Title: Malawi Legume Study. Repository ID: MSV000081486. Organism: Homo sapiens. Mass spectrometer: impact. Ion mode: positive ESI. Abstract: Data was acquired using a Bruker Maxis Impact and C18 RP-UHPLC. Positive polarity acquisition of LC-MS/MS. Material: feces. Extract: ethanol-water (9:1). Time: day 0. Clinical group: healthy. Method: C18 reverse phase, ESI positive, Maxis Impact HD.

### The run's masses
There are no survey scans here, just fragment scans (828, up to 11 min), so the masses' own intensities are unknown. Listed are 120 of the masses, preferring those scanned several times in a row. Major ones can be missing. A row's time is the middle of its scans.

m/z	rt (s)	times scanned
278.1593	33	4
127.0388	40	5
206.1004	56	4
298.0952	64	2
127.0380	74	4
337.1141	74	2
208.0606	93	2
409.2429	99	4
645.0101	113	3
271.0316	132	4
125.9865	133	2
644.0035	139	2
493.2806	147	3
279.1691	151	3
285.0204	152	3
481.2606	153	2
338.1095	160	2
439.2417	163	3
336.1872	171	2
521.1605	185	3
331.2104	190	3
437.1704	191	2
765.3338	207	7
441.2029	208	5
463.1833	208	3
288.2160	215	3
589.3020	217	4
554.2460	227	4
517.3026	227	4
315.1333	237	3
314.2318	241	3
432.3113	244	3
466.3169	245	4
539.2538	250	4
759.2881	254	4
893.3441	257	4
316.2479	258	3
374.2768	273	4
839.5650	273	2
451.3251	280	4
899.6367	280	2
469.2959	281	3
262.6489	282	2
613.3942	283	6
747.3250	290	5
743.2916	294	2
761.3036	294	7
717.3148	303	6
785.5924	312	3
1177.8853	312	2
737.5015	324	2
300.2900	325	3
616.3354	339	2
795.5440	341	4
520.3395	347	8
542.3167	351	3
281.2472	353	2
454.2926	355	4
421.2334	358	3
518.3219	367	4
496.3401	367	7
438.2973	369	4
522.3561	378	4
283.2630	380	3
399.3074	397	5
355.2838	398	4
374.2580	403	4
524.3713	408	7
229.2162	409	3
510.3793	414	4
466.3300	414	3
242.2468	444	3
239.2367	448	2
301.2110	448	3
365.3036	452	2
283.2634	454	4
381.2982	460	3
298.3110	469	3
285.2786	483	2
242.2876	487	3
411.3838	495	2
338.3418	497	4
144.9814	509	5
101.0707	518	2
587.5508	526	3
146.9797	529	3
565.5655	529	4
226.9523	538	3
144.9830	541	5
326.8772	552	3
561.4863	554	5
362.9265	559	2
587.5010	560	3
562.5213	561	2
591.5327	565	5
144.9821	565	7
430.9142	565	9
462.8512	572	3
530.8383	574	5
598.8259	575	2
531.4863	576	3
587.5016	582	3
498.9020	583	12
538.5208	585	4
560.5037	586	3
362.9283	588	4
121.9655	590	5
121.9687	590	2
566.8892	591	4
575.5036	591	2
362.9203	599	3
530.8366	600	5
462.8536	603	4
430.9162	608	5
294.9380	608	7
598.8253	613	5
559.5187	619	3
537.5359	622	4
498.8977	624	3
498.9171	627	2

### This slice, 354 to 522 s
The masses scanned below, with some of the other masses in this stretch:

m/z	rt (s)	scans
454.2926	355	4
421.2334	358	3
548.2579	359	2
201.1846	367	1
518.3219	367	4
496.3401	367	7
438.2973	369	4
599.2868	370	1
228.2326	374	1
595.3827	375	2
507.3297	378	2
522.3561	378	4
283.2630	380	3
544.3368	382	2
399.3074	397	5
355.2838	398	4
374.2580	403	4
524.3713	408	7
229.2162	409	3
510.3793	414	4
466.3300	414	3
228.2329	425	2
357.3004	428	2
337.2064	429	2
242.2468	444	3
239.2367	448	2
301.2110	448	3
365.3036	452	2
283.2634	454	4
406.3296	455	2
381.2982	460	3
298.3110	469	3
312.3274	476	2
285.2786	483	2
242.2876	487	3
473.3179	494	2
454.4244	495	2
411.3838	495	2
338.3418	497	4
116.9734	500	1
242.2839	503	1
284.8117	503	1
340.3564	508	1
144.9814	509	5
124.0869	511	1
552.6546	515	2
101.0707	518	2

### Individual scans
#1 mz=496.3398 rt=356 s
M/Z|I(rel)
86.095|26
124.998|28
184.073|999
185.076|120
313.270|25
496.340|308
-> The ion is C24H51NO7P+. A better scan would help confirm this. (p = 0.97).
Peak formulas, by exact mass: 184.073 C5H15NO4P+; 496.340 C24H51NO7P+ (precursor)

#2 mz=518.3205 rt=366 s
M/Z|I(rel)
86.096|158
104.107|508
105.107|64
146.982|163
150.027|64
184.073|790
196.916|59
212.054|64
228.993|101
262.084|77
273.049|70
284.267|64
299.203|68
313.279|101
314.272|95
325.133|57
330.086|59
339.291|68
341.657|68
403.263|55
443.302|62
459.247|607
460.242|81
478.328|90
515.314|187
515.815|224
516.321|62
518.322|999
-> Ion formula probably C24H50NNaO7P+. (p = 0.86). Class: Glycerophospholipids.
Peak formulas, by exact mass: 86.096 C5H12N+; 104.107 C5H14NO+; 146.982 C2H5NaO4P+; 459.247 C21H41NaO7P+ loss of C3H9N

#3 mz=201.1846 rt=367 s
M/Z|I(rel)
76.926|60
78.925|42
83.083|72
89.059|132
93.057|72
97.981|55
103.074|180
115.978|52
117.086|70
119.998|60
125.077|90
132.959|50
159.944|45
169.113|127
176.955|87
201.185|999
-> The ion is C12H25O2+. A better scan would help confirm this.

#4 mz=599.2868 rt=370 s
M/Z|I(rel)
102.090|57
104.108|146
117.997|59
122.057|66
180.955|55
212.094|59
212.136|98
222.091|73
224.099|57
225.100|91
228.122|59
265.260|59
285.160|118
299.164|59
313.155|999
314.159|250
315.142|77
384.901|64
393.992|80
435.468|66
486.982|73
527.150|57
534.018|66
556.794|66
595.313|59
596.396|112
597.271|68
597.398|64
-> Ion formula probably C34H39N4O6+. (p = 0.76).
Peak formulas, by exact mass: 104.108 C5H14NO+; 222.091 C15H12NO+; 285.160 C17H21N2O2+; 299.164 C19H23O3+; 313.155 C18H21N2O3+

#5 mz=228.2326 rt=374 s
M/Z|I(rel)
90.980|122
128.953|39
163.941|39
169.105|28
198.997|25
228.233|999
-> Ion formula probably C14H30NO+. A better scan would help confirm this.

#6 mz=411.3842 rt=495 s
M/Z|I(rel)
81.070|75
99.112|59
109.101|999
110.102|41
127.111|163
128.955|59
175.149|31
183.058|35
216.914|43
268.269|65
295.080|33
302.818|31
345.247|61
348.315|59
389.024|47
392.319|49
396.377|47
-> C26H51O3+; most likely C26H50O3 as [M+H]+. No structure assigned. A better scan would help confirm this. (p = 0.73).
Peak formulas, by exact mass: 81.070 C6H9+; 109.101 C8H13+; 127.111 C8H15O+

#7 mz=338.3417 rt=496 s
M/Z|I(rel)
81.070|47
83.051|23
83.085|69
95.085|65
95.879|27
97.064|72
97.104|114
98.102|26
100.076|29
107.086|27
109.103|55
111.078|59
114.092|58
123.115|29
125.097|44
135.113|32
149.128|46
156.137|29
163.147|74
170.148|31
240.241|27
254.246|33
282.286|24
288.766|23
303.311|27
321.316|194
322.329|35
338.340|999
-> Tentatively the lipid FA 22:1 amide (C22H43NO, [M+H]+).

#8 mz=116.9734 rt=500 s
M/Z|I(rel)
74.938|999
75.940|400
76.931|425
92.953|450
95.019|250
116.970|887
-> Likely inorganic or metal-containing ion. (p = 0.65)

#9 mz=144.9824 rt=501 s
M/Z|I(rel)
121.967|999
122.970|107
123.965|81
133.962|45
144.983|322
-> Likely inorganic or metal-containing ion. (p = 0.80)

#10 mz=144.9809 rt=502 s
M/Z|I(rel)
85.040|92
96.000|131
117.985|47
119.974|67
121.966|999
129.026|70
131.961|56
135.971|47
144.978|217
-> Ion formula probably C2H7ClO3P+. A better scan would help confirm this. Much of the strong signal is not assigned to this ion.

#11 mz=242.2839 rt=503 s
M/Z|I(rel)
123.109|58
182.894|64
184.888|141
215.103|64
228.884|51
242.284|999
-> Ion formula probably C16H36N+.

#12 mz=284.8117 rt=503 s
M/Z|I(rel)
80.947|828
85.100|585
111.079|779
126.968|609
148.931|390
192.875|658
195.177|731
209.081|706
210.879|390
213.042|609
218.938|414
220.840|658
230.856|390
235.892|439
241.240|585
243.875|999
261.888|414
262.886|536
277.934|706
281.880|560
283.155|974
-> Likely inorganic or metal-containing ion. (p = 0.65)

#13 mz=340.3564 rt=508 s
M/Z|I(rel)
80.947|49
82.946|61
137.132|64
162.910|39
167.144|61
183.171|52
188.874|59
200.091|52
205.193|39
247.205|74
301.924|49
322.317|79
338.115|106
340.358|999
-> Ion formula probably C22H46NO+. A better scan would help confirm this.

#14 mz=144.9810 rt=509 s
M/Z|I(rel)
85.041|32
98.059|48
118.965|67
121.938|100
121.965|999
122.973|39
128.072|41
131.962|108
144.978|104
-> Ion formula probably C2H7ClO3P+. A better scan would help confirm this. Much of the strong signal is not assigned to this ion.

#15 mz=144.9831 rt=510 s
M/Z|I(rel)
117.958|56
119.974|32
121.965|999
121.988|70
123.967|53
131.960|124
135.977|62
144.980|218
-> Likely inorganic or metal-containing ion. (p = 0.80)

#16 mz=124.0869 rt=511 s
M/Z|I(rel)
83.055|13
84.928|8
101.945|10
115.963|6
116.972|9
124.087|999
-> Ion formula probably C6H10N3+.

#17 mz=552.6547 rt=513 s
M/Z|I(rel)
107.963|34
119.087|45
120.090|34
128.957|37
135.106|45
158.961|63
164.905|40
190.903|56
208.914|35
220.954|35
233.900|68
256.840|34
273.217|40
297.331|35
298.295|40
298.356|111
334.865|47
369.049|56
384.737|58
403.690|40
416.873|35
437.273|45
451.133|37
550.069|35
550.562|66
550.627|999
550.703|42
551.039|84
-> Likely inorganic or metal-containing ion. A better scan would help confirm this. (p = 0.78)

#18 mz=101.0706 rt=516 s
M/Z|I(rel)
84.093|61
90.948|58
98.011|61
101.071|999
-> Ion formula probably C4H9N2O+. A better scan would help confirm this.

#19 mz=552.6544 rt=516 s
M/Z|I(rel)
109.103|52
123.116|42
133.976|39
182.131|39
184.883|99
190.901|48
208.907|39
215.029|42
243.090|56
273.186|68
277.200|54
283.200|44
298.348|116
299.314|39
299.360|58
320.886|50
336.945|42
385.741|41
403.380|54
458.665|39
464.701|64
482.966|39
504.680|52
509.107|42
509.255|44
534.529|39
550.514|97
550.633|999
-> Likely inorganic or metal-containing ion. A better scan would help confirm this. (p = 0.77)

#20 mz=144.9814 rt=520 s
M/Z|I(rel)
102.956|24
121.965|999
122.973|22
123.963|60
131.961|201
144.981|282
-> Likely inorganic or metal-containing ion. (p = 0.80)

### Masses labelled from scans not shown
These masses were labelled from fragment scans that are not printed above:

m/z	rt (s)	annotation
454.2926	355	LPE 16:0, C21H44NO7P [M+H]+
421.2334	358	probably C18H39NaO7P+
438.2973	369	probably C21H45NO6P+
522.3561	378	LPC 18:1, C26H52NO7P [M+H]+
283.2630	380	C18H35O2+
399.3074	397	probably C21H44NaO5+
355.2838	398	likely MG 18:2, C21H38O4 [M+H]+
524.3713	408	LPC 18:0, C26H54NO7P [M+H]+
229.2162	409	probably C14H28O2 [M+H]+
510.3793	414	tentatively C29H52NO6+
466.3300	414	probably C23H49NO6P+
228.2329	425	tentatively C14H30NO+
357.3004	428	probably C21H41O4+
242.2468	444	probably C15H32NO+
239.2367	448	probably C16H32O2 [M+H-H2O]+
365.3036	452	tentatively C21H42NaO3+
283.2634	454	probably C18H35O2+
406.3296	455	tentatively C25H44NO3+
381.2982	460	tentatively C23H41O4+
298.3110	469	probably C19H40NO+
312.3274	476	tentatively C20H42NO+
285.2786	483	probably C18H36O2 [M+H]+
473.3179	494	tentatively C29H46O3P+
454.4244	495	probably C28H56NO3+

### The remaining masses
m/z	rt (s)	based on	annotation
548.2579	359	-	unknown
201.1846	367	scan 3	probably C12H25O2+
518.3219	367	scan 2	tentatively C24H50NNaO7P+
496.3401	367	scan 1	probably C24H51NO7P+
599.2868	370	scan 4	tentatively C34H39N4O6+
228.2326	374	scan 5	tentatively C14H30NO+
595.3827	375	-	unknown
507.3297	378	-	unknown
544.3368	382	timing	probably [M+Na]+ of the molecule that gives 522.3561 (LPC 18:1)
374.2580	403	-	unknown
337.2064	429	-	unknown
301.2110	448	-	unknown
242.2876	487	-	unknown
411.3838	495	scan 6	probably C26H50O3 [M+H]+
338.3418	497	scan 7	tentatively FA 22:1 amide, C22H43NO [M+H]+, usually a lab contaminant
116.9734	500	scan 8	probably an inorganic or metal-containing ion
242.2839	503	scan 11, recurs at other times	tentatively C16H36N+ (perhaps background, or a peak's tail)
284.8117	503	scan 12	probably an inorganic or metal-containing ion
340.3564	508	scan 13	tentatively C22H46NO+
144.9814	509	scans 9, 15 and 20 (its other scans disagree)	probably an inorganic or metal-containing ion
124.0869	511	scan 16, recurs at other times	tentatively C6H10N3+ (perhaps background, or a peak's tail)
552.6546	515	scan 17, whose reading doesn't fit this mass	unknown
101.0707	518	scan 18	tentatively C4H9N2O+

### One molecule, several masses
- At 378 s, 2 masses probably come from one molecule, LPC 18:1 (C26H52NO7P): 522.3561 [M+H]+ and 544.3368 [M+Na]+.